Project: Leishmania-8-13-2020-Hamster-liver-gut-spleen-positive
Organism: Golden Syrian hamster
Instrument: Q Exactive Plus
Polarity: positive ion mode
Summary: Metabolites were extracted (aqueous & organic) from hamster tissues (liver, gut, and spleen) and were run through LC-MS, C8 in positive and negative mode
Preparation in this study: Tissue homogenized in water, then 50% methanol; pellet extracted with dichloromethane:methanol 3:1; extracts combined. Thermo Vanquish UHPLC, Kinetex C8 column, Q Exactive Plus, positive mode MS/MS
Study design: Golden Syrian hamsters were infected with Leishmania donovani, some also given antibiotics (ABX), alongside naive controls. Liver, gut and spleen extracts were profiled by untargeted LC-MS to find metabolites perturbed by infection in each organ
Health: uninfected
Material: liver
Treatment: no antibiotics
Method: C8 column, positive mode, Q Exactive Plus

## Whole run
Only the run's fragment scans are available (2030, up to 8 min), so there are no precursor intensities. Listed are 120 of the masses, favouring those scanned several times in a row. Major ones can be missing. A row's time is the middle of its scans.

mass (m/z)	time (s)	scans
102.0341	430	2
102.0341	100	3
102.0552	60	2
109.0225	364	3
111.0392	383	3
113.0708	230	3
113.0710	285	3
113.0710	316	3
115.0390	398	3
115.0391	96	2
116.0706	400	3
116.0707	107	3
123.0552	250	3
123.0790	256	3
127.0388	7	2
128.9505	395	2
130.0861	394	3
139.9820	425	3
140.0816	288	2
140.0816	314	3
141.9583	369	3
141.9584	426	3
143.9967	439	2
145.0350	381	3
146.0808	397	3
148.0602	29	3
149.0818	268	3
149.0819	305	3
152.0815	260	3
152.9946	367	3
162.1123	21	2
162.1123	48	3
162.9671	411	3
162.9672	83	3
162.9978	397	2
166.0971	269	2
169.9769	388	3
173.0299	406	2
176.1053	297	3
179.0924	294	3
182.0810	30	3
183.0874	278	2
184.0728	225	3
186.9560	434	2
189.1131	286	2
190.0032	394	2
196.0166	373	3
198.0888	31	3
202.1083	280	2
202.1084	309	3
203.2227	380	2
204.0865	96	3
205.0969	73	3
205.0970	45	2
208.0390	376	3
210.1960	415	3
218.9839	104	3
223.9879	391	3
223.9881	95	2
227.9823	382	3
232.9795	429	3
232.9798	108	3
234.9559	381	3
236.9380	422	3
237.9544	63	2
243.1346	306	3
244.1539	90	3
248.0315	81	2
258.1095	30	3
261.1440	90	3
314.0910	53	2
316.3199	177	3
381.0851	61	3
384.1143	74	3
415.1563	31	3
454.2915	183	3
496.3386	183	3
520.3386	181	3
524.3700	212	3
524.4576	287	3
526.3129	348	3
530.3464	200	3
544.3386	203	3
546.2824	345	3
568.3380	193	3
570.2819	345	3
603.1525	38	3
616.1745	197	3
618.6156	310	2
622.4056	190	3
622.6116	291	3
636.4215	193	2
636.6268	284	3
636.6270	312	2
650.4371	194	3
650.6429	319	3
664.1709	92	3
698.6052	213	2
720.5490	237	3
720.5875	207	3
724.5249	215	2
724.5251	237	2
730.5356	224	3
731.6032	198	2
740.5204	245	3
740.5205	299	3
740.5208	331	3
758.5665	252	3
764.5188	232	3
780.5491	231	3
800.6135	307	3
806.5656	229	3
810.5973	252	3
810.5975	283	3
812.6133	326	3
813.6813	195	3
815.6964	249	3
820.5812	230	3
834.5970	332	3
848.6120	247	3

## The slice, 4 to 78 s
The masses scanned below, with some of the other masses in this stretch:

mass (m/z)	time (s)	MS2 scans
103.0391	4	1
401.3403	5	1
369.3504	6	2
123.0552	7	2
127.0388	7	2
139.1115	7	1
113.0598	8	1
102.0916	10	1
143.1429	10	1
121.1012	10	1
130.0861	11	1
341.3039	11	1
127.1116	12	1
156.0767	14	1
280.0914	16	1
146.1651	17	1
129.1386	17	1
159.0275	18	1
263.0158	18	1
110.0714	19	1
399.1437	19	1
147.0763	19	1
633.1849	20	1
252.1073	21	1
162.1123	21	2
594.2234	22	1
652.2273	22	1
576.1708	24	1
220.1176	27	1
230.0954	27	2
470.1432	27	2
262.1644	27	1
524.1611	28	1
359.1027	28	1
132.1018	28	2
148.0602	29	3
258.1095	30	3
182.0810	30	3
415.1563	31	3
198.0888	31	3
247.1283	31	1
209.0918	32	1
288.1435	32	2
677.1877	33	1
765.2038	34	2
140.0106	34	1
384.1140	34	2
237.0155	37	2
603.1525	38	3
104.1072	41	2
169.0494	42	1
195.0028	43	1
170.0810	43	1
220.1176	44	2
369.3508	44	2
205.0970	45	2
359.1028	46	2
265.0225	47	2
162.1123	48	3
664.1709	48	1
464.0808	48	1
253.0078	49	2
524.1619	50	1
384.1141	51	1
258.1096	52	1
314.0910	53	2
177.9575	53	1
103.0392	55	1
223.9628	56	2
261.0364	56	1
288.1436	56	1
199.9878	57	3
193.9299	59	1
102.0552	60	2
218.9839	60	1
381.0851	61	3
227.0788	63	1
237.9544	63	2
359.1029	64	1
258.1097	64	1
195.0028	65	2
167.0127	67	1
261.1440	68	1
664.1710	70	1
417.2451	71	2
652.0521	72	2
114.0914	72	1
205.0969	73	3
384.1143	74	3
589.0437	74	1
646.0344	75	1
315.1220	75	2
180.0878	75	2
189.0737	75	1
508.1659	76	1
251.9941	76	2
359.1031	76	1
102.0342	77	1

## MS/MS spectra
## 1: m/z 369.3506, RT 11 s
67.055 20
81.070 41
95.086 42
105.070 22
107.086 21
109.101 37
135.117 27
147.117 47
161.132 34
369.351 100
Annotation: Composition C27H45+; not identified further. (p = 1.00). Likely class: Steroids and steroid derivatives.
Peak formulas, by exact mass: 369.351 precursor | 161.132 C12H17+ | 147.117 C11H15+ | 135.117 C10H15+ | 109.101 C8H13+ | 107.086 C8H11+ | 105.070 C8H9+ | 95.086 C7H11+ | 81.070 C6H9+ | 67.055 C5H7+

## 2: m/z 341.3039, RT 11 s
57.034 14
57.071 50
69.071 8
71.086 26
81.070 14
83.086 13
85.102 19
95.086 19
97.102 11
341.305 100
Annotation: Composition C21H41O3+; not identified further. (p = 1.00).
Peak formulas, by exact mass: 341.305 precursor | 97.102 C7H13+ | 95.086 C7H11+ | 85.102 C6H13+ | 83.086 C6H11+ | 81.070 C6H9+ | 71.086 C5H11+ | 69.071 C5H9+ | 57.071 C4H9+ | 57.034 C3H5O+

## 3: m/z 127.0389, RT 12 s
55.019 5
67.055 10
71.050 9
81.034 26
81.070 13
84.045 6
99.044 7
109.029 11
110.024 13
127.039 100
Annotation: Composition C6H7O3+; not identified further. (p = 1.00).
Peak formulas, by exact mass: 127.039 precursor | 109.029 C6H5O2+ loss of H2O | 99.044 C5H7O2+ loss of CO | 81.034 C5H5O+ loss of CH2O2 | 71.050 C4H7O+ loss of C2O2 | 55.019 C3H3O+ loss of C3H4O2

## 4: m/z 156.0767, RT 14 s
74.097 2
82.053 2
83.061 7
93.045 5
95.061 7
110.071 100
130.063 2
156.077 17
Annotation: [M+H]+ of histidine (C6H9N3O2); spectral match. NC(Cc1cnc[nH]1)C(=O)O.
Peak formulas, by exact mass: 156.077 precursor | 110.071 C5H8N3+ histidine immonium | 95.061 C5H7N2+ loss of CH3NO2 | 93.045 C5H5N2+ loss of CH5NO2 | 83.061 C4H7N2+ (piece *Cc1cnc[nH]1)

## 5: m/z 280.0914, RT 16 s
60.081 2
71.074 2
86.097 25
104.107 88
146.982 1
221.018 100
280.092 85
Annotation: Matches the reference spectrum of Glycero-3-phosphocholine. Formula C8H20NO6P, ion [M+Na]+, structure C(OP(=O)([O-])OCC[N+](C)(C)C)C(O)CO. Compound class: Lipids and lipid-like molecules > Glycerophospholipids.
Peak formulas, by exact mass: 280.092 precursor | 221.018 C5H11NaO6P+ (piece *CCOP(=O)([O-])OCC(O)CO) | 146.982 C2H5NaO4P+ loss of C6H15NO2 | 104.107 C5H14NO+ choline | 86.097 C5H12N+ loss of C3H8NaO6P | 60.081 C3H10N+ protonated trimethylamine

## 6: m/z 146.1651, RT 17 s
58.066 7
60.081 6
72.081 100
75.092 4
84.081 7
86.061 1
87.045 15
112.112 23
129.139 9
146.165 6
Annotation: Putatively spermidine (C7H19N3, [M+H]+): NCCCCNCCCN. Class: Organonitrogen compounds.
Peak formulas, by exact mass: 146.165 precursor | 129.139 C7H17N2+ loss of NH3 | 75.092 C3H11N2+ loss of C4H9N | 72.081 C4H10N+ (piece *CCCCN) | 58.066 C3H8N+ loss of C4H12N2

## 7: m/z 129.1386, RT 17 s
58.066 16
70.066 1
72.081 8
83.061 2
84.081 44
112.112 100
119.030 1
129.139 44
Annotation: Appears at about the same time as scan 6, and the two masses fit one molecule, C7H19N3, as [M+H]+ there and [M+H-NH3]+ here. So this ion is probably C7H17N2+.
Peak formulas, by exact mass: 129.139 precursor | 112.112 C7H14N+ loss of NH3 | 84.081 C5H10N+ loss of C2H7N | 72.081 C4H10N+ loss of C3H7N | 58.066 C3H8N+ loss of C4H9N
Structure candidates for C7H16N2 [M+H]+, most likely first: 3-pyrrolidin-1-ylpropan-1-amine, NCCCN1CCCC1 (0.23) | not listed (0.77)

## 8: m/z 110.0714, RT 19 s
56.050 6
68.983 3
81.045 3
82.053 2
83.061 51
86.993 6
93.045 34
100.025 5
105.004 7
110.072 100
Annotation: Likely formula C5H7N3 ([M+H]+, ion C5H8N3+). (p = 0.98).
Peak formulas, by exact mass: 110.072 precursor | 93.045 C5H5N2+ loss of NH3 | 83.061 C4H7N2+ loss of HCN | 81.045 C4H5N2+ loss of CH3N | 56.050 C3H6N+ loss of C2H2N2
Structure candidates for C5H7N3 [M+H]+, most likely first: 2-(1H-imidazol-5-yl)ethenamine, NC=Cc1cnc[nH]1 (0.16) | not listed (0.84)

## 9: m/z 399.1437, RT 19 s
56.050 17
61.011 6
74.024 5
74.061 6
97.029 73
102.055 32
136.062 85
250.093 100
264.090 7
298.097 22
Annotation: [M]+ of S-adenosyl-L-methionine (C15H23N6O5S); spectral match. C(C[S+](C)CC1OC(n2cnc3c(N)ncnc32)C(O)C1O)C(N)C(=O)O. Compound class: Nucleosides, nucleotides, and analogues > 5-deoxyribonucleosides.
Peak formulas, by exact mass: 298.097 C11H16N5O3S+ loss of C4H7NO2 | 250.093 C10H12N5O3+ (piece *CC1OC(n2cnc3c(N)ncnc32)C(O)C1O) | 136.062 C5H6N5+ protonated adenine | 102.055 C4H8NO2+ (piece *CCC(N)C(=O)O) | 97.029 C5H5O2+ | 74.061 C3H8NO+ | 74.024 C2H4NO2+ | 61.011 C2H5S+ | 56.050 C3H6N+

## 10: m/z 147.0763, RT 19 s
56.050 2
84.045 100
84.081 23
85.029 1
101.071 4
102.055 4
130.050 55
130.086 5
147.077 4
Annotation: C5H10N2O3, seen as [M+H]+. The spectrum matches Glutamine, N=C(O)CCC(N)C(=O)O (MSI level 2). (Carboxylic acids and derivatives).
Peak formulas, by exact mass: 147.077 precursor | 130.050 C5H8NO3+ loss of NH3 | 102.055 C4H8NO2+ loss of CH3NO | 101.071 C4H9N2O+ loss of CH2O2 | 85.029 C4H5O2+ loss of CH6N2O | 84.045 C4H6NO+ loss of CH5NO2 | 56.050 C3H6N+ loss of C2H5NO3

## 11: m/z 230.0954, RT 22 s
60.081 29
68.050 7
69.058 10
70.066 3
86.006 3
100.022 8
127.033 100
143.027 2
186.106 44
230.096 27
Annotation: [M+H]+ of Ergothioneine (C9H15N3O2S); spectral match. C[N+](C)(C)C(Cc1c[nH]c(=S)[nH]1)C(=O)[O-]. Compound class: Organic acids and derivatives / Carboxylic acids and derivatives.
Peak formulas, by exact mass: 230.096 precursor | 186.106 C8H16N3S+ loss of CO2 | 143.027 C5H7N2OS+ loss of C4H9NO | 127.033 C5H7N2S+ loss of C4H9NO2 | 100.022 C4H6NS+ loss of C5H10N2O2 | 86.006 C3H4NS+ loss of C6H12N2O2 | 68.050 C4H6N+ loss of C5H10N2O2S | 60.081 C3H10N+ protonated trimethylamine

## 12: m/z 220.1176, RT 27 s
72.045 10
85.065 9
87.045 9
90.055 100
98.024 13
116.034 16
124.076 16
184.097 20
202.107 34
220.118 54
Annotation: [M+H]+, C9H17NO5, CC(C)(CO)C(O)C(=O)NCCC(=O)O, pantothenic acid [level 2].
Peak formulas, by exact mass: 220.118 precursor | 202.107 C9H16NO4+ loss of H2O | 184.097 C9H14NO3+ loss of 2 H2O | 124.076 C7H10NO+ | 116.034 C4H6NO3+ (piece *C(=O)NCCC(=O)O) | 98.024 C4H4NO2+ | 90.055 C3H8NO2+ loss of C6H10O3 | 85.065 C5H9O+ loss of C4H9NO4 | 72.045 C3H6NO+ loss of C6H12O4

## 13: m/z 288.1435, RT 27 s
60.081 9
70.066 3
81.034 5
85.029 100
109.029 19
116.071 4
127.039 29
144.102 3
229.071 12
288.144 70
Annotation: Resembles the [M]+ spectrum of CAR 5:1 (m/z 244.1543); the precursor differs by +CO2. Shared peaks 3, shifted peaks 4. Ion formula C13H22NO6+. Probably a carboxyl group added; the site is not known. Treat the relationship as a lead only.
Peak formulas, by exact mass: 288.144 precursor | 229.071 C10H13O6+ loss of C3H9N | 144.102 C7H14NO2+ loss of C6H8O4 | 127.039 C6H7O3+ loss of C7H15NO3 | 85.029 C4H5O2+ | 60.081 C3H10N+

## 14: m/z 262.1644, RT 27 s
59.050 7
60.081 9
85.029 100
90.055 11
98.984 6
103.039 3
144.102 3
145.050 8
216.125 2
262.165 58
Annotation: acylcarnitine; CAR 5:0;O; C12H23NO5; [M+H]+.
Peak formulas, by exact mass: 262.165 precursor | 145.050 C6H9O4+ loss of C6H15NO | 90.055 C3H8NO2+ loss of C9H16O3 | 85.029 C4H5O2+ loss of C8H19NO3 | 60.081 C3H10N+ | 59.050 C3H7O+

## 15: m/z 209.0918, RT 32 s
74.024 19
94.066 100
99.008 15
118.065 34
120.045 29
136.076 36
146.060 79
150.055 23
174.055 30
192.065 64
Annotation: Kynurenine, C10H12N2O3, [M+H]+, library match (level 2). SMILES C(N)(CC(=O)c1ccccc1N)C(=O)O.
Peak formulas, by exact mass: 192.065 C10H10NO3+ loss of NH3 | 174.055 C10H8NO2+ loss of H2O + NH3 | 150.055 C8H8NO2+ loss of C2H5NO | 146.060 C9H8NO+ loss of CH5NO2 | 136.076 C8H10NO+ (piece *CC(=O)c1ccccc1N) | 120.045 C7H6NO+ (piece *C(=O)c1ccccc1N) | 118.065 C8H8N+ loss of C2H5NO3 | 99.008 C4H3O3+ loss of C6H10N2 | 94.066 C6H8N+ (piece *c1ccccc1N) | 74.024 C2H4NO2+ loss of C8H9NO

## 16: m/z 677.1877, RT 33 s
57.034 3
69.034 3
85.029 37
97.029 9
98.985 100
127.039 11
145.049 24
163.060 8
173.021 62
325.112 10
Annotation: Formula candidates: C26H38NaO19+ 0.19. Small ions: 97.029 C5H5O2+, 85.029 C4H5O2+.

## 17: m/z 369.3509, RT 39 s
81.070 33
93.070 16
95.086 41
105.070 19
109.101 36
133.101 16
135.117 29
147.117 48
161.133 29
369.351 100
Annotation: The ion is best explained as C27H45+.
Peak formulas, by exact mass: 369.351 precursor | 161.133 C12H17+ | 147.117 C11H15+ | 135.117 C10H15+ | 133.101 C10H13+ | 109.101 C8H13+ | 105.070 C8H9+ | 95.086 C7H11+ | 93.070 C7H9+ | 81.070 C6H9+

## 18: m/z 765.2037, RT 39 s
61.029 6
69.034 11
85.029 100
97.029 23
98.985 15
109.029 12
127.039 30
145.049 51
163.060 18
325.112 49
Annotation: Small ions: 109.029 C6H5O2+, 97.029 C5H5O2+, 85.029 C4H5O2+, 69.034 C4H5O+, 61.029 C2H5O2+.

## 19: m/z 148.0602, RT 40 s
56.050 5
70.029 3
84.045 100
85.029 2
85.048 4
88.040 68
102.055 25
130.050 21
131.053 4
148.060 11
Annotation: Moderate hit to glutamic acid, OC(=O)CCC(N)C(=O)O; C5H9NO4 as [M+H]+. The formula is firmer than the structure. Ambiguous: N-methyl-d-aspartic acid (CNC(CC(=O)O)C(=O)O) fits too. Class: Organic acids and derivatives > Carboxylic acids and derivatives.
Peak formulas, by exact mass: 148.060 precursor | 130.050 C5H8NO3+ loss of H2O | 102.055 C4H8NO2+ loss of CH2O2 | 85.029 C4H5O2+ loss of CH5NO2 | 84.045 C4H6NO+ loss of CH2O2 + H2O | 56.050 C3H6N+ loss of C2H4O4

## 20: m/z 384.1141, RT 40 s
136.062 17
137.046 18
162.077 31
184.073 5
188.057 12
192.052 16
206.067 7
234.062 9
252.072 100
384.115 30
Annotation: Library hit: S-N6-succinyladenosine; C14H17N5O8; [M+H]+; O=C(O)CC(Nc1ncnc2c1ncn2C1OC(CO)C(O)C1O)C(=O)O. Compound class: Purine nucleosides.

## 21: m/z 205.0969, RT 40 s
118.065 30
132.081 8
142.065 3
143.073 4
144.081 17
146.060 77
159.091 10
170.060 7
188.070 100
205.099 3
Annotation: Level 2: Tryptophan | C11H12N2O2 | [M+H]+ | NC(Cc1c[nH]c2ccccc12)C(=O)O The isomer O=C(O)CNCc1c[nH]c2ccccc12 fits about as well.
Peak formulas, by exact mass: 205.099 precursor | 188.070 C11H10NO2+ loss of NH3 | 170.060 C11H8NO+ loss of H2O + NH3 | 159.091 C10H11N2+ loss of CH2O2 | 146.060 C9H8NO+ loss of C2H5NO | 144.081 C10H10N+ loss of CH3NO2 | 142.065 C10H8N+ loss of CH5NO2 | 132.081 C9H10N+ loss of C2H3NO2 | 118.065 C8H8N+ loss of C3H5NO2

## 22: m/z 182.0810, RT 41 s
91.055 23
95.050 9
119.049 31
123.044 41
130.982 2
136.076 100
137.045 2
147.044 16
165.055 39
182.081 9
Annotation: Composition C9H12NO3+; not identified further. (p = 1.00).
Peak formulas, by exact mass: 182.081 precursor | 165.055 C9H9O3+ loss of NH3 | 147.044 C9H7O2+ loss of H2O + NH3 | 136.076 C8H10NO+ loss of CH2O2 | 123.044 C7H7O2+ loss of C2H5NO | 119.049 C8H7O+ loss of CH5NO2 | 95.050 C6H7O+ loss of C3H5NO2 | 91.055 C7H7+ loss of C2H5NO3

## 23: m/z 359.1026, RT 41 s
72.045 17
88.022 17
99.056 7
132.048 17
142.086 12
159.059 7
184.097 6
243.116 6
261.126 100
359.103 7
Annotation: [M+H]+ of C11H23N2O7PS, probably Phosphopantetheine, CC(C)(COP(=O)(O)O)C(O)C(=O)NCCC(=O)NCCS. (p = 0.80). Likely class: Organic phosphoric acids and derivatives.
Peak formulas, by exact mass: 359.103 precursor | 261.126 C11H21N2O3S+ (piece *CC(C)(C)C(O)C(=O)NCCC(=O)NCCS) | 184.097 C9H14NO3+ | 159.059 C6H11N2OS+ | 142.086 C7H12NO2+ | 132.048 C5H10NOS+ (piece *CCC(=O)NCCS) | 99.056 C4H7N2O+ | 88.022 C3H6NS+ | 72.045 C3H6NO+
Structure candidates for C11H23N2O7PS [M+H]+, most likely first: Phosphopantetheine, CC(C)(COP(=O)(O)O)C(O)C(=O)NCCC(=O)NCCS (0.80) | not listed (0.20)

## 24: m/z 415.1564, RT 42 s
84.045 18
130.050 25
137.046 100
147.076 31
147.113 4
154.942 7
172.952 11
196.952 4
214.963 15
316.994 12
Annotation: Small ions: 147.076 C5H11N2O3+, 130.050 C5H8NO3+, 84.045 C4H6NO+. Possible markers: 84.045 (glutamate or glutamine fragment).

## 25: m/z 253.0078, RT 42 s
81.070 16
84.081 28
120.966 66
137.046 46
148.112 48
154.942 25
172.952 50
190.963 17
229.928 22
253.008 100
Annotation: Mass differences fit C5H8O4 to 120.966.

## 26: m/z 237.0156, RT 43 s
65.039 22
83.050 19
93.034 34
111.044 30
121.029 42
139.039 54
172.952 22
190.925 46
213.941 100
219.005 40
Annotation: Likely formula C7H9O7P ([M+H]+, ion C7H10O7P+). This scan alone may not settle the call. (p = 0.72).
Peak formulas, by exact mass: 219.005 C7H8O6P+ loss of H2O | 139.039 C7H7O3+ loss of H3PO4 | 121.029 C7H5O2+ | 111.044 C6H7O2+ loss of CH3O5P | 93.034 C6H5O+ loss of CH5O6P | 83.050 C5H7O+ loss of C2H3O6P | 65.039 C5H5+ loss of C2H5O7P

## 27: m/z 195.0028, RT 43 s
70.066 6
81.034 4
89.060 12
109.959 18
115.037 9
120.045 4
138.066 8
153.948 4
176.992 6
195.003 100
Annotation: Mass differences fit H2O to 176.992, HPO3 to 115.037.

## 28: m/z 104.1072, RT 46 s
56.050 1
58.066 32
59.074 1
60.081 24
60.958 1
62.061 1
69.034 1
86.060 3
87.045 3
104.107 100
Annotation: Composition C5H14NO+; not identified further. (p = 1.00). Likely class: Organonitrogen compounds.
Peak formulas, by exact mass: 104.107 precursor | 60.081 C3H10N+ loss of C2H4O | 58.066 C3H8N+ loss of C2H6O

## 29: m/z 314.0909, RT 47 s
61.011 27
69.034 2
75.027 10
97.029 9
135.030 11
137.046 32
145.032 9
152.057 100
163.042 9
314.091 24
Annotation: [M+H]+ of C11H15N5O4S; best candidate, uncertain: CSCC1OC(n2cnc3c(=O)[nH]c(N)nc32)C(O)C1O. (p = 0.52).
Peak formulas, by exact mass: 314.091 precursor | 163.042 C6H11O3S+ loss of C5H5N5O | 152.057 C5H6N5O+ loss of C6H10O3S | 145.032 C6H9O2S+ loss of C5H7N5O2 | 137.046 C5H5N4O+ loss of C6H11NO3S | 135.030 C5H3N4O+ loss of C6H13NO3S | 97.029 C5H5O2+ | 75.027 C3H7S+ | 61.011 C2H5S+
Structure candidates for C11H15N5O4S [M+H]+, most likely first: CSCC1OC(n2cnc3c(=O)[nH]c(N)nc32)C(O)C1O (0.52) | CSCC1OC(n2c(=O)[nH]c3c(N)ncnc32)C(O)C1O (0.04) | not listed (0.44)

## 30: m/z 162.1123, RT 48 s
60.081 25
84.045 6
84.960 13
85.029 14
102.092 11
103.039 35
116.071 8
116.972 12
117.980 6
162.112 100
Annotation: Composition C7H16NO3+; not identified further. (p = 1.00). Likely class: Organonitrogen compounds.
Peak formulas, by exact mass: 162.112 precursor | 116.071 C5H10NO2+ loss of C2H6O | 103.039 C4H7O3+ loss of C3H9N | 102.092 C5H12NO+ loss of C2H4O2 | 85.029 C4H5O2+ | 84.045 C4H6NO+ | 60.081 C3H10N+ loss of C4H6O3

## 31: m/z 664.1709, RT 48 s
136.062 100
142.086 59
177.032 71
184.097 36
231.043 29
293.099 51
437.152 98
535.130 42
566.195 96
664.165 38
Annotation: Mass differences fit C5H7NO3 to 535.130.

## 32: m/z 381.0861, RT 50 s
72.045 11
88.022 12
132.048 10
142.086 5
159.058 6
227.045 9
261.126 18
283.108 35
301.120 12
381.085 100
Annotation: [M+Na]+ of C11H23N2O7PS, probably Phosphopantetheine, CC(C)(COP(=O)(O)O)C(O)C(=O)NCCC(=O)NCCS. (p = 0.72). Likely class: Organic phosphoric acids and derivatives.
Peak formulas, by exact mass: 381.085 precursor | 301.120 C11H22N2NaO4S+ loss of HPO3 | 283.108 C11H20N2NaO3S+ loss of H3PO4 | 261.126 C9H22N2NaO3S+ loss of C2HO4P | 227.045 C8H13NaO4P+ loss of C3H10N2O3S | 159.058 C6H11N2OS+ | 142.086 C7H12NO2+ | 132.048 C5H10NOS+ (piece *CCC(=O)NCCS) | 88.022 C3H6NS+ | 72.045 C3H6NO+
Structure candidates for C11H23N2O7PS [M+Na]+, most likely first: Phosphopantetheine, CC(C)(COP(=O)(O)O)C(O)C(=O)NCCC(=O)NCCS (0.72) | 4'-Phosphopantetheine, CC(C)(COO[PH](=O)O)C(O)C(=O)NCCC(=O)NCCS (0.08) | not listed (0.20)

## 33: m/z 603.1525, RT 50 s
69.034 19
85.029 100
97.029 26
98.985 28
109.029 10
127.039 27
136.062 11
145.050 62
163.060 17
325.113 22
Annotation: Small ions: 136.062 C5H6N5+, 109.029 C6H5O2+, 97.029 C5H5O2+, 85.029 C4H5O2+, 69.034 C4H5O+.

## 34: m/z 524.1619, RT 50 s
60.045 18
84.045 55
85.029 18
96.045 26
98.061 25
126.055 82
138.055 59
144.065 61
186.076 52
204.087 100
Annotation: Small ions: 144.065 C6H10NO3+, 98.061 C5H8NO+, 96.045 C5H6NO+, 85.029 C4H5O2+, 84.045 C4H6NO+, 60.045 C2H6NO+. Possible markers: 84.045 (glutamate or glutamine fragment).

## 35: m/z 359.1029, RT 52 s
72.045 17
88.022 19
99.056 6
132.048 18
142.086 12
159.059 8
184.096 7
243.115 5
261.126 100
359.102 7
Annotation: [M+H]+ of C11H23N2O7PS, probably Phosphopantetheine, CC(C)(COP(=O)(O)O)C(O)C(=O)NCCC(=O)NCCS. (p = 0.80). Likely class: Organic phosphoric acids and derivatives.
Peak formulas, by exact mass: 359.102 precursor | 261.126 C11H21N2O3S+ (piece *CC(C)(C)C(O)C(=O)NCCC(=O)NCCS) | 184.096 C9H14NO3+ | 159.059 C6H11N2OS+ | 142.086 C7H12NO2+ | 132.048 C5H10NOS+ (piece *CCC(=O)NCCS) | 99.056 C4H7N2O+ | 88.022 C3H6NS+ | 72.045 C3H6NO+
Structure candidates for C11H23N2O7PS [M+H]+, most likely first: Phosphopantetheine, CC(C)(COP(=O)(O)O)C(O)C(=O)NCCC(=O)NCCS (0.80) | not listed (0.20)

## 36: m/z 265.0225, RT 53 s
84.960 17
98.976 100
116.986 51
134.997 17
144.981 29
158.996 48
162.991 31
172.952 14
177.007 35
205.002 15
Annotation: Reads as calcium adduct ion (CaC7H13O8+). (p = 0.92)

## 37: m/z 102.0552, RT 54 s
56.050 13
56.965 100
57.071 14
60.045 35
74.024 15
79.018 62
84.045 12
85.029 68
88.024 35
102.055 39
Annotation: Best ion formula, uncertain: C4H8NO2+.

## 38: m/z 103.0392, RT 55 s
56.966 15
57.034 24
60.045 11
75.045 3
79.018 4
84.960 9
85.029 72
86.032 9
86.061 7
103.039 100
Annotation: Composition C4H7O3+; not identified further. May be an in-source fragment. (p = 0.90).
Peak formulas, by exact mass: 103.039 precursor | 85.029 C4H5O2+ loss of H2O | 75.045 C3H7O2+ loss of CO | 57.034 C3H5O+ loss of CH2O2

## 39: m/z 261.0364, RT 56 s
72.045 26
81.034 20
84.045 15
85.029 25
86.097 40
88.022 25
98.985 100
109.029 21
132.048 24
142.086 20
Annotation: Mass differences fit C6H10O5 to 98.985. Small ions: 109.029 C6H5O2+, 85.029 C4H5O2+, 81.034 C5H5O+, 72.045 C3H6NO+.

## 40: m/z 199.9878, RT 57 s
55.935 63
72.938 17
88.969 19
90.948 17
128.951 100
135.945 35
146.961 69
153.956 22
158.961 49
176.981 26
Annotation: Likely inorganic or metal-containing ion. (p = 0.80)

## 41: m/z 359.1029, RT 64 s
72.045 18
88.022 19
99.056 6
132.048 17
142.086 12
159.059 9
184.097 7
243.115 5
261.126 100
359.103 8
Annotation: This mass peaks at the same time as that of scan 32, and together they fit one molecule, C11H23N2O7PS, as [M+Na]+ there and [M+H]+ here. [M+H]+ of C11H23N2O7PS, probably Phosphopantetheine, CC(C)(COP(=O)(O)O)C(O)C(=O)NCCC(=O)NCCS. (p = 0.80).
Peak formulas, by exact mass: 359.103 precursor | 261.126 C11H21N2O3S+ (piece *CC(C)(C)C(O)C(=O)NCCC(=O)NCCS) | 184.097 C9H14NO3+ | 159.059 C6H11N2OS+ | 142.086 C7H12NO2+ | 132.048 C5H10NOS+ (piece *CCC(=O)NCCS) | 99.056 C4H7N2O+ | 88.022 C3H6NS+ | 72.045 C3H6NO+
Structure candidates for C11H23N2O7PS [M+H]+, most likely first: Phosphopantetheine, CC(C)(COP(=O)(O)O)C(O)C(=O)NCCC(=O)NCCS (0.80) | not listed (0.20)

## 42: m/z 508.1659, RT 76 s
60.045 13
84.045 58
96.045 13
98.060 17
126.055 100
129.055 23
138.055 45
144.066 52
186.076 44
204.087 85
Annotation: Best ion formula, uncertain: C20H30NO14+. (p = 0.76).
Peak formulas, by exact mass: 204.087 C8H14NO5+ | 186.076 C8H12NO4+ | 144.066 C6H10NO3+ | 138.055 C7H8NO2+ | 129.055 C6H9O3+ | 126.055 C6H8NO2+ | 98.060 C5H8NO+ | 96.045 C5H6NO+ | 84.045 C4H6NO+ | 60.045 C2H6NO+

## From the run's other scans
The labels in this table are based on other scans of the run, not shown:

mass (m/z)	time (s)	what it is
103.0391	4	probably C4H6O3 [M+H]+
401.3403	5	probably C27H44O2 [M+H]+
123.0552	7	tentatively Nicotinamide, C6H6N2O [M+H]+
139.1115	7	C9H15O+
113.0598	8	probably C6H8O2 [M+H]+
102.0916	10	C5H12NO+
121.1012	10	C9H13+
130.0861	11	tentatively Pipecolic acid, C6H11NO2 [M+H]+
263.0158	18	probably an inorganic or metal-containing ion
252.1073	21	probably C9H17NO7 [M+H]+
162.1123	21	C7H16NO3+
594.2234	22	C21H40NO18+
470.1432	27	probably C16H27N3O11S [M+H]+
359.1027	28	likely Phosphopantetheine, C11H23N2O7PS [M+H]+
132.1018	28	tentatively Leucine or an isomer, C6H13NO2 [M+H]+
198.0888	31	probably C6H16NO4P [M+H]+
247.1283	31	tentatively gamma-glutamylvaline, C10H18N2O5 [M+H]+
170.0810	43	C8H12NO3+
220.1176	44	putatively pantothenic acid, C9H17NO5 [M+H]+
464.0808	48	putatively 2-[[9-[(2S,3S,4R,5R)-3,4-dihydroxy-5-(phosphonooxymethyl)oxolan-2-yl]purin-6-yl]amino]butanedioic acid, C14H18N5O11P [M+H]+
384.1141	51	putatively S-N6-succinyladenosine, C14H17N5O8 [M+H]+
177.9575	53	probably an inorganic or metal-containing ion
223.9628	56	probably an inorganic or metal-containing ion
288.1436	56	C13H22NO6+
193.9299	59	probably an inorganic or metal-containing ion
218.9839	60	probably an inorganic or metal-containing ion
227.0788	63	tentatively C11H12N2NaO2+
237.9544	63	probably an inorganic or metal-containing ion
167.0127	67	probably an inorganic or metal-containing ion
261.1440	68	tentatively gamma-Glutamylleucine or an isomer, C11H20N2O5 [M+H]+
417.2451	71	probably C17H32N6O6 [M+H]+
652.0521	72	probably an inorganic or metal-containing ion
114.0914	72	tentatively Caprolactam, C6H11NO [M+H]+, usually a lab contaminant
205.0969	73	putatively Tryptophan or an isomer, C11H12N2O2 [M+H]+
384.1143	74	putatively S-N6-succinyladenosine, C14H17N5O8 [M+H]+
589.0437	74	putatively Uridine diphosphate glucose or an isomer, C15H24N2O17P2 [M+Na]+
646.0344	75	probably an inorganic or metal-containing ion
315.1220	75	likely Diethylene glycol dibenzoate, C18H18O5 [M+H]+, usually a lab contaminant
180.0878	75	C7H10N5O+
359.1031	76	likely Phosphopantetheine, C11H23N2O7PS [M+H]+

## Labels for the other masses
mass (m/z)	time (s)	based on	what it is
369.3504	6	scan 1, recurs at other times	C27H45+ (perhaps background, or a peak's tail)
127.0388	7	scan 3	C6H7O3+
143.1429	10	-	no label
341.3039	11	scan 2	C21H41O3+
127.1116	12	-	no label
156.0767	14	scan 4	putatively histidine, C6H9N3O2 [M+H]+
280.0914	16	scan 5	putatively Glycero-3-phosphocholine, C8H20NO6P [M+Na]+
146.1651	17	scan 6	putatively spermidine, C7H19N3 [M+H]+
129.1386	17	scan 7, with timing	probably [M+H-NH3]+ of the molecule that gives 146.1651 (putatively spermidine)
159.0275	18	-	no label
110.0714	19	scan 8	probably C5H7N3 [M+H]+
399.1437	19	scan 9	putatively S-adenosyl-L-methionine, C15H23N6O5S [M]+
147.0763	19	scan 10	putatively Glutamine, C5H10N2O3 [M+H]+
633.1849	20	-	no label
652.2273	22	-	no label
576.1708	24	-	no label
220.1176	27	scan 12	putatively pantothenic acid, C9H17NO5 [M+H]+
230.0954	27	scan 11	putatively Ergothioneine, C9H15N3O2S [M+H]+
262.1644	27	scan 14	CAR 5:0;O, C12H23NO5 [M+H]+
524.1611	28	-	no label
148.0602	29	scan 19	tentatively glutamic acid or an isomer, C5H9NO4 [M+H]+
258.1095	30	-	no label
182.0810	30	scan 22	C9H12NO3+
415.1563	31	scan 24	no label
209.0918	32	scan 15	putatively Kynurenine, C10H12N2O3 [M+H]+
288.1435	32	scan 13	C13H22NO6+
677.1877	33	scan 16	no label
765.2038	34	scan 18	no label
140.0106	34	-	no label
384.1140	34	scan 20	putatively S-N6-succinyladenosine, C14H17N5O8 [M+H]+
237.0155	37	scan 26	probably C7H9O7P [M+H]+
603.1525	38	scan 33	no label
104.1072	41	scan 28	C5H14NO+
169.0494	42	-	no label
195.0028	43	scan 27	no label
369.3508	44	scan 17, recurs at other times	C27H45+ (perhaps background, or a peak's tail)
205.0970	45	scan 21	putatively Tryptophan or an isomer, C11H12N2O2 [M+H]+
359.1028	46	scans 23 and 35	likely Phosphopantetheine, C11H23N2O7PS [M+H]+
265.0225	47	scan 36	probably a calcium adduct ion
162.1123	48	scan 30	C7H16NO3+
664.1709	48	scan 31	no label
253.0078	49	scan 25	no label
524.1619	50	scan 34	no label
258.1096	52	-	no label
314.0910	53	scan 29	tentatively CSCC1OC(n2cnc3c(=O)[nH]c(N)nc32)C(O)C1O, C11H15N5O4S [M+H]+
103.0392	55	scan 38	probably C4H7O3+
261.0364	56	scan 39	no label
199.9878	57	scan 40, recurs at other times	probably an inorganic or metal-containing ion (perhaps background, or a peak's tail)
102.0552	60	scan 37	tentatively C4H8NO2+
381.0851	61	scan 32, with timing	probably [M+Na]+ of the molecule that gives 359.1029 (likely Phosphopantetheine)
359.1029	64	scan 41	likely Phosphopantetheine, C11H23N2O7PS [M+H]+
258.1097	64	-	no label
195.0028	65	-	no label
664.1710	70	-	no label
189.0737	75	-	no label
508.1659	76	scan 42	tentatively C20H30NO14+
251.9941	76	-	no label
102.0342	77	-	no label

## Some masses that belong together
- At 17 s, 2 masses probably come from one molecule, putatively spermidine (C7H19N3): 146.1651 [M+H]+ and 129.1386 [M+H-NH3]+.
- At 64 s, 2 masses probably come from one molecule, likely Phosphopantetheine (C11H23N2O7PS): 359.1029 [M+H]+ and 381.0851 [M+Na]+.